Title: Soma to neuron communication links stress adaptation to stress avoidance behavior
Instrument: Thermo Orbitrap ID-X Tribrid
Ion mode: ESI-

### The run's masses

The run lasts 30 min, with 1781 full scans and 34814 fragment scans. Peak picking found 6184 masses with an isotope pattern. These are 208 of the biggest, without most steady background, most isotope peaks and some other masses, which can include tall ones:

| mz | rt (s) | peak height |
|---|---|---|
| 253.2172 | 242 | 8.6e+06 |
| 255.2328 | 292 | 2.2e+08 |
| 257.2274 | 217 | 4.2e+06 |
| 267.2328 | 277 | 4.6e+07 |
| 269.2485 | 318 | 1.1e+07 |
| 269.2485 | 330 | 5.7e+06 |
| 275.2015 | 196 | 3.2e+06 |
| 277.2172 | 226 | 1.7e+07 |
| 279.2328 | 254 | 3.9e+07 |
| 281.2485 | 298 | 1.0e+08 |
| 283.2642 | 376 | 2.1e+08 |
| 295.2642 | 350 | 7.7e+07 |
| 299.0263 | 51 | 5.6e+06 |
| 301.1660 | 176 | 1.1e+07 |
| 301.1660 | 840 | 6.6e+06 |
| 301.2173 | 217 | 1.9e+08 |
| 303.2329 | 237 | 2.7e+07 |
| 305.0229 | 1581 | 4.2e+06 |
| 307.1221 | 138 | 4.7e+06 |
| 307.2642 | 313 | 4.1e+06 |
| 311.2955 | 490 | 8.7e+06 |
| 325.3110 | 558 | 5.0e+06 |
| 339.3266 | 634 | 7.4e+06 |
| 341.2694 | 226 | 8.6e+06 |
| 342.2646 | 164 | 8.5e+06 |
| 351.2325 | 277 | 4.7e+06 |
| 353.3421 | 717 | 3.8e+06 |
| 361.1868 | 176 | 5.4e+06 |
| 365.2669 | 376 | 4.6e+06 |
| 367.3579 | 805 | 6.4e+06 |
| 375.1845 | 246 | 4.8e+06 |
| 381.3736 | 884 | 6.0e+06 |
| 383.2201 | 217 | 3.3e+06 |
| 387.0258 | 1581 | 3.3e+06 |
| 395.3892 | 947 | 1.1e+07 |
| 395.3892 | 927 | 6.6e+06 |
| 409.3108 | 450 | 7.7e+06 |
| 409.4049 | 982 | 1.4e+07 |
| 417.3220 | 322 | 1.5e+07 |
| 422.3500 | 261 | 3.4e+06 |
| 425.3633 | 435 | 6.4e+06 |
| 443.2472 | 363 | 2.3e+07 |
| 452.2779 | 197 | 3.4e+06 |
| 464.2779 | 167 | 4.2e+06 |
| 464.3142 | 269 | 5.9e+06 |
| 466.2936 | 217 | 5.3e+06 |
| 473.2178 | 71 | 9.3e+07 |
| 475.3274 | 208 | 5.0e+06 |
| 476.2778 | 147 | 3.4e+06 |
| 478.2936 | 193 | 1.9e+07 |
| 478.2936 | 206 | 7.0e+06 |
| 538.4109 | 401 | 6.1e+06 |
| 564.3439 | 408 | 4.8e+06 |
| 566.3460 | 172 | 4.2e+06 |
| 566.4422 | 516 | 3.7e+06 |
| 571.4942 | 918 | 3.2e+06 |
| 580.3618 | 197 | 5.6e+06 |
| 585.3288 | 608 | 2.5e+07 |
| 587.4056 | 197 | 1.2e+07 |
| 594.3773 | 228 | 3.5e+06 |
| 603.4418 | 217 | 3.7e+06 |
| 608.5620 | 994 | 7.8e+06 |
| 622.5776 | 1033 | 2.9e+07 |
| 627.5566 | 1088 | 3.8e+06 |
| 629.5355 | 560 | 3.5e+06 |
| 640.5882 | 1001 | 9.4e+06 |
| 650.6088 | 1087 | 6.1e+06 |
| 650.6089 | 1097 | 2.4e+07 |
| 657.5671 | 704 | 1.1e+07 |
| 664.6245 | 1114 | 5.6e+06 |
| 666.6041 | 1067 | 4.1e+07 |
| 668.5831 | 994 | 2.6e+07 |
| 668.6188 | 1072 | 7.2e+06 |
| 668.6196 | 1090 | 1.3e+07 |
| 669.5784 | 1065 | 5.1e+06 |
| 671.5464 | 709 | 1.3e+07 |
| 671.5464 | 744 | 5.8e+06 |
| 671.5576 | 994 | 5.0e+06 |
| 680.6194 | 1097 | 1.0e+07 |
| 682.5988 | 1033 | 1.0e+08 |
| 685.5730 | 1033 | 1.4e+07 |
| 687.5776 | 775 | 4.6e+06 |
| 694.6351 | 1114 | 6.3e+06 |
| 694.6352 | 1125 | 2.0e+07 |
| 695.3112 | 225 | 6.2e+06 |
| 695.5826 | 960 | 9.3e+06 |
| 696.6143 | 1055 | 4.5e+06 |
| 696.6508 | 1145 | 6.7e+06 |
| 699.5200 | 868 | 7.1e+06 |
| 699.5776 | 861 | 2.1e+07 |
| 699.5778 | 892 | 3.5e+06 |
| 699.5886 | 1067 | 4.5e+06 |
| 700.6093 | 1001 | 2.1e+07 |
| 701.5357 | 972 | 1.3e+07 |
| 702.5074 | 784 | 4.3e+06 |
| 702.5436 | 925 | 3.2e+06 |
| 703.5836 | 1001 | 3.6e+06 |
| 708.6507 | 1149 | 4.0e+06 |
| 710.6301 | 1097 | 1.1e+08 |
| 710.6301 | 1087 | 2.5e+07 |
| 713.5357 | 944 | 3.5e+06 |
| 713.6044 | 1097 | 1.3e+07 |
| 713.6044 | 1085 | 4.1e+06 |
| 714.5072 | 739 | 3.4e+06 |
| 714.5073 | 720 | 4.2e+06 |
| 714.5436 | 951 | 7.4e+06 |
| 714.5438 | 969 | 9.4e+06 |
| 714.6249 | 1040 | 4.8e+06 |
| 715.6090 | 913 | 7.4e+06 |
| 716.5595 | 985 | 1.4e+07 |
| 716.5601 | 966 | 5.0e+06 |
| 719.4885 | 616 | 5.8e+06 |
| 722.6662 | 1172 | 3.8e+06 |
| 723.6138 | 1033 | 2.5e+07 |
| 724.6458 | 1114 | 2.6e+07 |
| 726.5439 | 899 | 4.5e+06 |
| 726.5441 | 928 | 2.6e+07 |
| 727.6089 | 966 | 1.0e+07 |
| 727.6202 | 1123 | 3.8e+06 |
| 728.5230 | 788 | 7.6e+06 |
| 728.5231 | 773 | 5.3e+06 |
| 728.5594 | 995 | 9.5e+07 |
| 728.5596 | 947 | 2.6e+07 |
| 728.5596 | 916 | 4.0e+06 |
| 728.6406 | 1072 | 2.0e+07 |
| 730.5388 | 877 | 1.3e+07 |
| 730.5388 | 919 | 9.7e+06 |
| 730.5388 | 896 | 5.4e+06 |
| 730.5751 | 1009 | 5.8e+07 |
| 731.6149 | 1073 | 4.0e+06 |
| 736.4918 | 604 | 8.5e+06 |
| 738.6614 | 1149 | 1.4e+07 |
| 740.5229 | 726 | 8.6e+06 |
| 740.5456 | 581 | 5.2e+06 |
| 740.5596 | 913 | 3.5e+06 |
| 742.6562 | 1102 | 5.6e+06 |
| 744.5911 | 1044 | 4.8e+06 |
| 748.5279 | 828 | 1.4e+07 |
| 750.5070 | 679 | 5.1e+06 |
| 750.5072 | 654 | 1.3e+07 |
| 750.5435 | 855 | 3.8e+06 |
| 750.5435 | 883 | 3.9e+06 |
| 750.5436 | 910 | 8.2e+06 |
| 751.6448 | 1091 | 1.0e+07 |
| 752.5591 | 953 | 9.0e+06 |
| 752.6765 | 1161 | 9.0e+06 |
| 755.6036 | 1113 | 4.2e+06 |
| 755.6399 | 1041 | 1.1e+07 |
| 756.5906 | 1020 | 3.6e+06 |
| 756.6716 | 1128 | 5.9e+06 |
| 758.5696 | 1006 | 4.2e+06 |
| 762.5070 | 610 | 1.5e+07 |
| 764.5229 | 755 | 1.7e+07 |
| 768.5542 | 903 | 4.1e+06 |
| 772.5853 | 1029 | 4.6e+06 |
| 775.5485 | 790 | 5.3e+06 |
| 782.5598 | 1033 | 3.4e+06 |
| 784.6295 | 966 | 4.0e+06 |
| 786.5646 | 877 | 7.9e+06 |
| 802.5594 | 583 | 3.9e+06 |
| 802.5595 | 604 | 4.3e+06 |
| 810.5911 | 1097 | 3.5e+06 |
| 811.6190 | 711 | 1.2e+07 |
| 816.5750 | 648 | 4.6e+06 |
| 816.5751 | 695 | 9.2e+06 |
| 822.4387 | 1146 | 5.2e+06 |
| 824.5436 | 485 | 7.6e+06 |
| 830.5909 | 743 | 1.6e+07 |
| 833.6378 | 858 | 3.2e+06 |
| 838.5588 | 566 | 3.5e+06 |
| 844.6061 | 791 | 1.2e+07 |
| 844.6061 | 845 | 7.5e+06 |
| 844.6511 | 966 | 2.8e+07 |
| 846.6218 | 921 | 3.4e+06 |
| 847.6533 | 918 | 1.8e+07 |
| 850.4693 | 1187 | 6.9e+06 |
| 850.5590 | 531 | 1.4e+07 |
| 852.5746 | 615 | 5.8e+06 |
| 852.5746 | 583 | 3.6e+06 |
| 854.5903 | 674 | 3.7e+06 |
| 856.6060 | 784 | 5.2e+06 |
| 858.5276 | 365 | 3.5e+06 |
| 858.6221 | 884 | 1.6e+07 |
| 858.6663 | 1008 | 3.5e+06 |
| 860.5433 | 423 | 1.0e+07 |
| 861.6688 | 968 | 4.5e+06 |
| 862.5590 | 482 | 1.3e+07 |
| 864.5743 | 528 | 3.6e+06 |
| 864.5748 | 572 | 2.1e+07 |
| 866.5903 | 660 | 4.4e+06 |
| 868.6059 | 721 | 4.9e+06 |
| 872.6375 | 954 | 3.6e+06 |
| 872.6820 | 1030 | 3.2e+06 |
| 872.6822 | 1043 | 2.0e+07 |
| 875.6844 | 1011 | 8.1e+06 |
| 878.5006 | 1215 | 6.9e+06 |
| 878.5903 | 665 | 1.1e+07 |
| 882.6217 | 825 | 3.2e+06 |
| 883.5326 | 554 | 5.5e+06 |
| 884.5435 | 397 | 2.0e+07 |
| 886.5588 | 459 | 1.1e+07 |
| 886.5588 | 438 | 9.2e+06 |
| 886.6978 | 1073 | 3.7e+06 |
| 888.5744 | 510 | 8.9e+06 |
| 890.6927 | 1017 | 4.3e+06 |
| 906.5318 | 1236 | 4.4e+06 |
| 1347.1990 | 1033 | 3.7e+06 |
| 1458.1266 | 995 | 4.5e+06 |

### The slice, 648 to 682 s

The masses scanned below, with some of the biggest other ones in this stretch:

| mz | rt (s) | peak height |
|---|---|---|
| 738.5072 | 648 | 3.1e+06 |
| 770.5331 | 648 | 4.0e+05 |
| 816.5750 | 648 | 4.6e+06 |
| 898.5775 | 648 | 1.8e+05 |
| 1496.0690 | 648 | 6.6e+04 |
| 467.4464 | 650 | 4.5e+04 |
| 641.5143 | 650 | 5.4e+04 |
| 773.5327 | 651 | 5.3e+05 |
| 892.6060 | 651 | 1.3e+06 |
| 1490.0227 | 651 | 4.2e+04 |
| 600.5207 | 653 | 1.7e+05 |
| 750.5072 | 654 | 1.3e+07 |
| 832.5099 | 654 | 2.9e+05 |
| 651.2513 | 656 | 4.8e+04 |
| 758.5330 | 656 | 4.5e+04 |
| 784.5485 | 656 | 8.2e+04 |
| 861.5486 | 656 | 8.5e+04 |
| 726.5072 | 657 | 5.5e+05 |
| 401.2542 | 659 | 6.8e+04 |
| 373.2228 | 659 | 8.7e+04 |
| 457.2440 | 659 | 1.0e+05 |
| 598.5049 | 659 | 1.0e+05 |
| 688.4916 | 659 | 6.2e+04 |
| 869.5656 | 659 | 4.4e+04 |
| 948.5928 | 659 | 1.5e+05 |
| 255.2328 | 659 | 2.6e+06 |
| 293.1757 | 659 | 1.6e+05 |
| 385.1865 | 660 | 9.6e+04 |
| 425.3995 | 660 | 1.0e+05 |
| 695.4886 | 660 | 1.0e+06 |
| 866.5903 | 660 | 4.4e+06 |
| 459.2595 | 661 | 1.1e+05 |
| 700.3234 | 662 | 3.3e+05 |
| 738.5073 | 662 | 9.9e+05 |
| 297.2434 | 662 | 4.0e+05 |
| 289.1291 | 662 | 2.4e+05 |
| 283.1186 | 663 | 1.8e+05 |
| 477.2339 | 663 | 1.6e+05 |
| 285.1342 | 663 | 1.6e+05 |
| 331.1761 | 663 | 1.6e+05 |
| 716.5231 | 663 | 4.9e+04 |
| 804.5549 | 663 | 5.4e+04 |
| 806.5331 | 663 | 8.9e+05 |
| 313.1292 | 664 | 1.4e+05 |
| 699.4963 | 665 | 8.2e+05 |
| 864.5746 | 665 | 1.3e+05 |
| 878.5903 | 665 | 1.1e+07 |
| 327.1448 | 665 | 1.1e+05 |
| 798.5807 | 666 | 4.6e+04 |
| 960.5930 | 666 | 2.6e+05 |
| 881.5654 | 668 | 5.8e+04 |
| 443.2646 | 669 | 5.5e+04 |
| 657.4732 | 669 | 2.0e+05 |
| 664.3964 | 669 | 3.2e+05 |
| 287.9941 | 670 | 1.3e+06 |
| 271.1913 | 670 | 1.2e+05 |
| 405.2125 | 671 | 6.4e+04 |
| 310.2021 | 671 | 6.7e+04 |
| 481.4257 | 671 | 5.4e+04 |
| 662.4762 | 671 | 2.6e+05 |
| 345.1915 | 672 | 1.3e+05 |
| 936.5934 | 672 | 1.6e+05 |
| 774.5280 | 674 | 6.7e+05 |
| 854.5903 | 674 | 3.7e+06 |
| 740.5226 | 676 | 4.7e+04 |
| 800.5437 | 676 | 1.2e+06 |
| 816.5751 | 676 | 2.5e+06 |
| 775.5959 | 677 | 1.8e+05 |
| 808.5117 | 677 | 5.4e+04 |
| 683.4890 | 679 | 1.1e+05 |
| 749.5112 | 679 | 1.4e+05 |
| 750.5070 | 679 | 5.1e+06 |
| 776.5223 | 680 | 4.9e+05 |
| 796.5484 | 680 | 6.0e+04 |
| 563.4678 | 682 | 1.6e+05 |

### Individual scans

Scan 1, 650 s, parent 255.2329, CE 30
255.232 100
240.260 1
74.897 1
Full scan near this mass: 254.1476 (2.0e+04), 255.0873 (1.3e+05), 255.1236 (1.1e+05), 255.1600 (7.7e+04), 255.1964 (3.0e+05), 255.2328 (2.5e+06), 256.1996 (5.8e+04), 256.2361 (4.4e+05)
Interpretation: Tentative composition C16H31O2-. A better scan would help confirm this.

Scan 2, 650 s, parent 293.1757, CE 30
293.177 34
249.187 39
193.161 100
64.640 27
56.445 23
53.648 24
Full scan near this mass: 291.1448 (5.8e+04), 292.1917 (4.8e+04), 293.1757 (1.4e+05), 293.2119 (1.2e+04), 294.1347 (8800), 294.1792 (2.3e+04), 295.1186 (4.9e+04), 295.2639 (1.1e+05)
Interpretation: Ion C17H25O4-, likely [M-H]- of C17H26O4; structure open. A better scan would help confirm this. Estimated probability 0.78.
Peak assignments: 193.161 = C13H21O-; 249.187 = C16H25O2- (CO2 lost); 293.177 = precursor

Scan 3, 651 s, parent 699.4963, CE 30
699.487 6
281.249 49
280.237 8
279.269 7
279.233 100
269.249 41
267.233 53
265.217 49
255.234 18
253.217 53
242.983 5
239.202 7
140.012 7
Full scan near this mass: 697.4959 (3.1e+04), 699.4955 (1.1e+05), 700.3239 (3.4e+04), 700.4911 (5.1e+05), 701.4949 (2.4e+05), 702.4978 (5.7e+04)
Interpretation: Ion C39H72O8P-, likely [M-H]- of C39H73O8P; structure open. Estimated probability 0.96.
Peak assignments: 239.202 = C15H27O2-; 253.217 = C16H29O2-; 255.234 = C16H31O2-; 265.217 = C17H29O2-; 267.233 = C17H31O2-; 269.249 = C17H33O2-; 279.233 = C18H31O2-; 279.269 = C19H35O-; 281.249 = C18H33O2-

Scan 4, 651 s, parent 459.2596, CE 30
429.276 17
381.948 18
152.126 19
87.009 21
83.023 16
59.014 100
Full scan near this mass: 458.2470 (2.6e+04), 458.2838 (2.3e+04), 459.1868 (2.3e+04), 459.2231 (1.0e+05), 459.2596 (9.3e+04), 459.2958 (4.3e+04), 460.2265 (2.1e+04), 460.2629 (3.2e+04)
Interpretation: Tentative composition C23H39O9-. A better scan would help confirm this. Estimated probability 0.78. The spectrum may be mixed.
Peak assignments: 59.014 = C2H3O2-; 87.009 = C3H3O3-

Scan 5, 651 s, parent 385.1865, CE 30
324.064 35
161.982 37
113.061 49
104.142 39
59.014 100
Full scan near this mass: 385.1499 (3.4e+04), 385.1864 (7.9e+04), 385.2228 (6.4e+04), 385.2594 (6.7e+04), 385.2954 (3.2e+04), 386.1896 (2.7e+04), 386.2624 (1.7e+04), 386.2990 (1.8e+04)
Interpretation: Tentative composition C19H29O8-. Estimated probability 0.53. The spectrum may be mixed.
Peak assignments: 59.014 = C2H3O2-; 113.061 = C6H9O2-

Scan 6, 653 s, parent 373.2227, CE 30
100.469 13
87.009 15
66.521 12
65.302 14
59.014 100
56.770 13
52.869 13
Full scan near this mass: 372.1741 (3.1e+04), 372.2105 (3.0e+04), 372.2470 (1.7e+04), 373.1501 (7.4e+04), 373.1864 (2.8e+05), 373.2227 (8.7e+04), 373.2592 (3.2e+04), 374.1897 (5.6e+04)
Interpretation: Tentative composition C19H33O7-. Estimated probability 0.66. The spectrum may be mixed.
Peak assignments: 59.014 = C2H3O2-; 87.009 = C3H3O3-

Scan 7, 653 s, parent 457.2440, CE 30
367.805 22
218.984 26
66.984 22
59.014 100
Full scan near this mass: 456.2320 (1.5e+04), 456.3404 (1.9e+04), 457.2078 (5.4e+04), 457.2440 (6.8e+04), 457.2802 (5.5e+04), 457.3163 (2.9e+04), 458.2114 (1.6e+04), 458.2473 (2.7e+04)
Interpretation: Tentative composition C23H37O9-. A better scan would help confirm this. Estimated probability 0.83. The spectrum may be mixed.
Peak assignments: 59.014 = C2H3O2-

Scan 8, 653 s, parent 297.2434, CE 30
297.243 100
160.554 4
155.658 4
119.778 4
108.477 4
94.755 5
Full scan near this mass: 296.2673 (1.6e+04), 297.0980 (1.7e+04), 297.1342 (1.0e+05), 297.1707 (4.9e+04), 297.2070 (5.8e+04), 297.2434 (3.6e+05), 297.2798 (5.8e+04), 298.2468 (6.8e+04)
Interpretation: The ion is C18H33O3-. A better scan would help confirm this.

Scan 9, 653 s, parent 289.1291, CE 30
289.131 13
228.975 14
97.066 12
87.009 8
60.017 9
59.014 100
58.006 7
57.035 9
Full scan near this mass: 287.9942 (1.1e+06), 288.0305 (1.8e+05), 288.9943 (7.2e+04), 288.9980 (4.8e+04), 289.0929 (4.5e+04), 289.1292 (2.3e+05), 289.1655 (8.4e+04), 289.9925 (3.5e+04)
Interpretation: Tentative composition C13H21O7-. Estimated probability 0.80. The spectrum may be mixed.
Peak assignments: 57.035 = C3H5O-; 59.014 = C2H3O2-; 87.009 = C3H3O3-; 97.066 = C6H9O-; 289.131 = precursor

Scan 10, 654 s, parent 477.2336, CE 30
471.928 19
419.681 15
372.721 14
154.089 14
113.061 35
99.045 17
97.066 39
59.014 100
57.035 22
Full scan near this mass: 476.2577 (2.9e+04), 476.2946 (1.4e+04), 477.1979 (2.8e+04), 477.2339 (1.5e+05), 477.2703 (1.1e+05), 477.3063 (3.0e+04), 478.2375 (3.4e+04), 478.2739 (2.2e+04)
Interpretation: Tentative composition C22H37O11-. Estimated probability 0.68. The spectrum may be mixed.
Peak assignments: 57.035 = C3H5O-; 59.014 = C2H3O2-; 97.066 = C6H9O-; 99.045 = C5H7O2-; 113.061 = C6H9O2-

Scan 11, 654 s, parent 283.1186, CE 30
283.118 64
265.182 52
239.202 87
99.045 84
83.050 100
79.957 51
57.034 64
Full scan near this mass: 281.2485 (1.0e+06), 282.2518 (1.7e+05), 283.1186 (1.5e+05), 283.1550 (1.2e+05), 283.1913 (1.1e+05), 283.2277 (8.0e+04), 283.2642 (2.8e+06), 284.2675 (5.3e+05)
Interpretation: The ion is C14H19O6-. A better scan would help confirm this. Estimated probability 0.93. The spectrum may be mixed.
Peak assignments: 57.034 = C3H5O-; 83.050 = C5H7O-; 99.045 = C5H7O2-; 283.118 = precursor

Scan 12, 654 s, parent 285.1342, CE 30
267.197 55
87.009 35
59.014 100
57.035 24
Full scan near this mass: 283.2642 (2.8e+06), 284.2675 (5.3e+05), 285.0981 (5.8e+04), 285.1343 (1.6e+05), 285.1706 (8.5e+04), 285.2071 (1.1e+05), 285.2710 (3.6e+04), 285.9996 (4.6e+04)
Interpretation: Tentative composition C14H21O6-. Estimated probability 0.57. The spectrum may be mixed.
Peak assignments: 57.035 = C3H5O-; 59.014 = C2H3O2-; 87.009 = C3H3O3-

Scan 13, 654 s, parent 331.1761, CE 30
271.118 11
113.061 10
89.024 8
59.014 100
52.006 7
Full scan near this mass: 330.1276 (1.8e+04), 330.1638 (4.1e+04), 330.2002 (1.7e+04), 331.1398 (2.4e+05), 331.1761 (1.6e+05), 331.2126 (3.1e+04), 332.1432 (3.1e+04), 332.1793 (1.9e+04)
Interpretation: The ion is C16H27O7-. A better scan would help confirm this. Estimated probability 0.96. The spectrum may be mixed.
Peak assignments: 59.014 = C2H3O2-; 89.024 = C3H5O3-; 113.061 = C6H9O2-; 271.118 = C13H19O6- (C3H8O lost)

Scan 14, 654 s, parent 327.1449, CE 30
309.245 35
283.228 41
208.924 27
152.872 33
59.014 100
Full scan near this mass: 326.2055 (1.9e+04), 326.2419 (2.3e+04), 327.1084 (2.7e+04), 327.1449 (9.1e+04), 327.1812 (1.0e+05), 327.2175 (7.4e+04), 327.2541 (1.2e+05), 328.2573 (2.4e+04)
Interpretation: The ion is C16H23O7-. A better scan would help confirm this. The spectrum may be mixed.

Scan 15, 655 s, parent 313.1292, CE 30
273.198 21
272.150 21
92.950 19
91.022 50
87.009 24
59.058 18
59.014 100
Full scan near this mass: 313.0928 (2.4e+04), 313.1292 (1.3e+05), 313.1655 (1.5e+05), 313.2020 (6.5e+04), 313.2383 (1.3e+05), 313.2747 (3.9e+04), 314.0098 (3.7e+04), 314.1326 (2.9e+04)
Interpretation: Tentative composition C15H21O7-. A better scan would help confirm this. The spectrum may be mixed.

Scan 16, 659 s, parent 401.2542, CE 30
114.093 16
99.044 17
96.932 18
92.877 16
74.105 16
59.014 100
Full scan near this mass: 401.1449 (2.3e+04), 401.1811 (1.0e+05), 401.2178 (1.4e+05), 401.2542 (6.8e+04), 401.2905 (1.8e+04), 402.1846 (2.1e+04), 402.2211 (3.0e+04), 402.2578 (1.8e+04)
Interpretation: Tentative composition C21H37O7-. Estimated probability 0.65. The spectrum may be mixed.
Peak assignments: 59.014 = C2H3O2-; 99.044 = C5H7O2-

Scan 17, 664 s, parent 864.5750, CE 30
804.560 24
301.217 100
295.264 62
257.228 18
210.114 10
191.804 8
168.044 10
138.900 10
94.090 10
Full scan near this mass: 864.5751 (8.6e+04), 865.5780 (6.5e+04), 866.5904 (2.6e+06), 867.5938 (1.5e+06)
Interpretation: Tentative composition C48H83NO10P-.
Peak assignments: 168.044 = C4H11NO4P-; 210.114 = C11H16NO3-; 257.228 = C19H29-; 295.264 = C19H35O2-; 301.217 = C20H29O2-

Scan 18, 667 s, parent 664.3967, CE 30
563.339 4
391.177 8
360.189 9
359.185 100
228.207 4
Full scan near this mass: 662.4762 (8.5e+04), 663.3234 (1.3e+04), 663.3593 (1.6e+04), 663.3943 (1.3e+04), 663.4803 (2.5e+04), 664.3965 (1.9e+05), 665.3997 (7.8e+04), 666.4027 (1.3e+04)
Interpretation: Best formula C36H52FN7O4 as [M-H]-; not identified further.
Peak assignments: 391.177 = C22H23N4O3-; 563.339 = C33H44FN4O3-

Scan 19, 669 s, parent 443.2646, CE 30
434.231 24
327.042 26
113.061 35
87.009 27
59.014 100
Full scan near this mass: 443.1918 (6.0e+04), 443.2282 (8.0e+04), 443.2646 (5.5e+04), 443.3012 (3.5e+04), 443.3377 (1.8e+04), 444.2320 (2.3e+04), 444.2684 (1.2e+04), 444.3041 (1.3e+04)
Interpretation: The ion is C23H39O8-. Estimated probability 0.90.
Peak assignments: 59.014 = C2H3O2-; 87.009 = C3H3O3-; 113.061 = C6H9O2-

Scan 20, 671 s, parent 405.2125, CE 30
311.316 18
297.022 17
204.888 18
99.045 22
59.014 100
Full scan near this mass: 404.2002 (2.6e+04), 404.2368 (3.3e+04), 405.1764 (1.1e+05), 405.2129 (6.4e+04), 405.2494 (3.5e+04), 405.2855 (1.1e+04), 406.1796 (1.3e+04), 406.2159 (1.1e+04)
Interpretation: The ion is C19H33O9-. Estimated probability 0.91.
Peak assignments: 59.014 = C2H3O2-; 99.045 = C5H7O2-

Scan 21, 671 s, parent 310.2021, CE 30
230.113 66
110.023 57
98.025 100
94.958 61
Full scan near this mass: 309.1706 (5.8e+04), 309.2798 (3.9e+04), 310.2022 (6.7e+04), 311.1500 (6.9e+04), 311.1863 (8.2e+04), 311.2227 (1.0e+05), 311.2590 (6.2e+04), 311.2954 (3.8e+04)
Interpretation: Tentative composition C17H28NO4-.

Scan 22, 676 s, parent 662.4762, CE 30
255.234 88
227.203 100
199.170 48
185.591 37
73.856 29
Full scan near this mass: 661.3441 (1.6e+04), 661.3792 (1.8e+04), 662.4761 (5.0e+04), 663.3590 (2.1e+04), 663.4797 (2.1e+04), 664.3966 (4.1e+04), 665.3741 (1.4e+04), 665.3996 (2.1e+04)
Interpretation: The ion is C35H69NO8P-.

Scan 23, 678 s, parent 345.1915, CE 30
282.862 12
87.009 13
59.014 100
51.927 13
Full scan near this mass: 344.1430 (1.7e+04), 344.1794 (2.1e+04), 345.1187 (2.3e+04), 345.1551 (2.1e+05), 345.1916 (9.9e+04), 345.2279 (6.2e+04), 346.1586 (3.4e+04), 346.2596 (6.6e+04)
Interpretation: Tentative composition C17H29O7-. Estimated probability 0.73. The spectrum may be mixed.
Peak assignments: 59.014 = C2H3O2-; 87.009 = C3H3O3-

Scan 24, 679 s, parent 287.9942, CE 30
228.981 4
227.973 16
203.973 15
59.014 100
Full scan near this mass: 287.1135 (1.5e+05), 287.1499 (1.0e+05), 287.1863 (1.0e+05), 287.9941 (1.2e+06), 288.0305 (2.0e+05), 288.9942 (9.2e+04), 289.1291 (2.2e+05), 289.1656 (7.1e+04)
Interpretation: Neutral losses: C2H4O2 to 227.973. Ranked ion formulas (unconfirmed): C8H8N3O5P2-, score 0.64; C6H11NO8PS-, score 0.19. The first would be C8H9N3O5P2 as [M-H]-. Under C8H8N3O5P2-: fragments: 227.973 C6H4N3O3P2-, 203.973 C4H4N3O3P2-, 59.014 C2H3O2-.

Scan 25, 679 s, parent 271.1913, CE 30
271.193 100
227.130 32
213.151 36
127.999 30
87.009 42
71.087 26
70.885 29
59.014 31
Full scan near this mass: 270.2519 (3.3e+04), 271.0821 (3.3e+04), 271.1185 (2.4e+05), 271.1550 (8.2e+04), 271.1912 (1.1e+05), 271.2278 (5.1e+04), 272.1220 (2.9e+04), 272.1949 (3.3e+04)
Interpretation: Tentative composition C15H27O4-. The spectrum may be mixed.

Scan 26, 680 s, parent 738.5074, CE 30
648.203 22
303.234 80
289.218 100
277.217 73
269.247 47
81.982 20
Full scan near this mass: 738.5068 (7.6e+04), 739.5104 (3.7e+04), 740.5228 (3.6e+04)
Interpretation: Ion C41H73NO8P-, likely [M-H]- of C41H74NO8P; structure open. Estimated probability 0.87.
Peak assignments: 277.217 = C18H29O2-; 289.218 = C19H29O2-

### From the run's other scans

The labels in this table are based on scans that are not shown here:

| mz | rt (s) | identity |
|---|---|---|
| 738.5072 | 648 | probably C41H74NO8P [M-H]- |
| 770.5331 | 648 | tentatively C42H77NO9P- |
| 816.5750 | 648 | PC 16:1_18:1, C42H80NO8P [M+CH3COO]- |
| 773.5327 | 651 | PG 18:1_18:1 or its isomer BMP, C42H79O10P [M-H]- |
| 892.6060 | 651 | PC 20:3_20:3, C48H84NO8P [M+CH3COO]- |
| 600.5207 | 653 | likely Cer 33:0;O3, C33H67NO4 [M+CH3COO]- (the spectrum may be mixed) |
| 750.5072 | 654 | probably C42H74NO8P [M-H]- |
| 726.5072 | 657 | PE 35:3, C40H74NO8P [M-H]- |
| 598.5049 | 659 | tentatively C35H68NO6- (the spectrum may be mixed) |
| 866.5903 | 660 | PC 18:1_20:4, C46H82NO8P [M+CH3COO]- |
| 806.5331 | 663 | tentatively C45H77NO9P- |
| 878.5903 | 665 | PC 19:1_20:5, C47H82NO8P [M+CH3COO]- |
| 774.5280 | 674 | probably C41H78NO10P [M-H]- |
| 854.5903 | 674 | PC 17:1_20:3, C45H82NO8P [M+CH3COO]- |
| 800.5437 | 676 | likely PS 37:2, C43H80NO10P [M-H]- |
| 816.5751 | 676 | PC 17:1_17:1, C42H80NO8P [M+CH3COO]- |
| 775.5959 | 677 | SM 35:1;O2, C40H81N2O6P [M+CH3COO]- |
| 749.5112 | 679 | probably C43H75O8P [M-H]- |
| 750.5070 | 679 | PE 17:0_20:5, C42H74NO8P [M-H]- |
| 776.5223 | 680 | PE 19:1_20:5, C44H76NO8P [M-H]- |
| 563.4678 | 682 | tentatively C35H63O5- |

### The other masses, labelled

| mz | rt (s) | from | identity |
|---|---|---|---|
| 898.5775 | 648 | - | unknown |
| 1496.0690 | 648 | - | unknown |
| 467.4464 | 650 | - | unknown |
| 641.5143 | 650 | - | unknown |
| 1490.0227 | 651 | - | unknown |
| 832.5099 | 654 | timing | probably [M-H+CH3COONa]- of the molecule that gives 750.5072 (C42H74NO8P) |
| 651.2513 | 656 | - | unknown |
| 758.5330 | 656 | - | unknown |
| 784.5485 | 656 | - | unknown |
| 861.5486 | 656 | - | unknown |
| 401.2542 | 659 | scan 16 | tentatively C21H37O7- (the spectrum may be mixed) |
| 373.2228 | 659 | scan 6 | tentatively C19H33O7- (the spectrum may be mixed) |
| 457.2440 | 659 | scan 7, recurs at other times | tentatively C23H37O9- (the spectrum may be mixed) (perhaps background, or a peak's tail) |
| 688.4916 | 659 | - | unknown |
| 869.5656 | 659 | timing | probably [M+NO3]- of the molecule that gives 866.5903 (PC 18:1_20:4) |
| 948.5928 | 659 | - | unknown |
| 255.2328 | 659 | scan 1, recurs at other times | tentatively C16H31O2- (perhaps background, or a peak's tail) |
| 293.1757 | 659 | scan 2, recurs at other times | probably C17H26O4 [M-H]- (perhaps background, or a peak's tail) |
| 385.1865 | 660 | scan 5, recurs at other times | tentatively C19H29O8- (the spectrum may be mixed) (perhaps background, or a peak's tail) |
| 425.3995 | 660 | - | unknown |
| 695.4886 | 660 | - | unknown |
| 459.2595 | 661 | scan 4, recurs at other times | tentatively C23H39O9- (the spectrum may be mixed) (perhaps background, or a peak's tail) |
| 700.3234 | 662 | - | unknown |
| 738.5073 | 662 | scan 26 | probably C41H74NO8P [M-H]- |
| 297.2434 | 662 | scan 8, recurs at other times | probably C18H33O3- (perhaps background, or a peak's tail) |
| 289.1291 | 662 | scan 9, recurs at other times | tentatively C13H21O7- (the spectrum may be mixed) (perhaps background, or a peak's tail) |
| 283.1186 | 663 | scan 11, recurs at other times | probably C14H19O6- (the spectrum may be mixed) (perhaps background, or a peak's tail) |
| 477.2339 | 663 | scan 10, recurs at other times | tentatively C22H37O11- (the spectrum may be mixed) (perhaps background, or a peak's tail) |
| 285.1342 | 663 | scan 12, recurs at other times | tentatively C14H21O6- (the spectrum may be mixed) (perhaps background, or a peak's tail) |
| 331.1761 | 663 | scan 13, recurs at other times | probably C16H27O7- (the spectrum may be mixed) (perhaps background, or a peak's tail) |
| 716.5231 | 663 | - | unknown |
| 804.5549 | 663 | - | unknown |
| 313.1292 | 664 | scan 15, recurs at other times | tentatively C15H21O7- (the spectrum may be mixed) (perhaps background, or a peak's tail) |
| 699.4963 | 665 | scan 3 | probably C39H73O8P [M-H]- |
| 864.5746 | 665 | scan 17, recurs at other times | tentatively C48H83NO10P- (perhaps background, or a peak's tail) |
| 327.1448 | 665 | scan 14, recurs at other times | probably C16H23O7- (the spectrum may be mixed) (perhaps background, or a peak's tail) |
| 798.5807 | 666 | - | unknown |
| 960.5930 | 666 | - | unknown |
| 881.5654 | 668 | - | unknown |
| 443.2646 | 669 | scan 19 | C23H39O8- |
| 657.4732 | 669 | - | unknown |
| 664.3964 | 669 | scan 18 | probably C36H52FN7O4 [M-H]- |
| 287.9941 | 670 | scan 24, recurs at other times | unknown (perhaps background, or a peak's tail) |
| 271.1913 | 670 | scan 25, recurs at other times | tentatively C15H27O4- (the spectrum may be mixed) (perhaps background, or a peak's tail) |
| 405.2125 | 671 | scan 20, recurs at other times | C19H33O9- (perhaps background, or a peak's tail) |
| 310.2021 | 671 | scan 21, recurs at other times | tentatively C17H28NO4- (perhaps background, or a peak's tail) |
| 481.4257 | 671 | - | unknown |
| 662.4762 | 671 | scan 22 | probably C35H69NO8P- |
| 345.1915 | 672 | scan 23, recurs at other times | tentatively C17H29O7- (the spectrum may be mixed) (perhaps background, or a peak's tail) |
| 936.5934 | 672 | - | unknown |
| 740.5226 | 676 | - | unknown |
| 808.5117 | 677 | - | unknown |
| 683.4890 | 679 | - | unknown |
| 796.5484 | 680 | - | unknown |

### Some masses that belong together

- At 654 s, 2 masses probably come from one molecule, C42H74NO8P: 750.5072 [M-H]- and 832.5099 [M-H+CH3COONa]-.
- At 660 s, 2 masses probably come from one molecule, PC 18:1_20:4 (C46H82NO8P): 866.5903 [M+CH3COO]- and 869.5656 [M+NO3]-.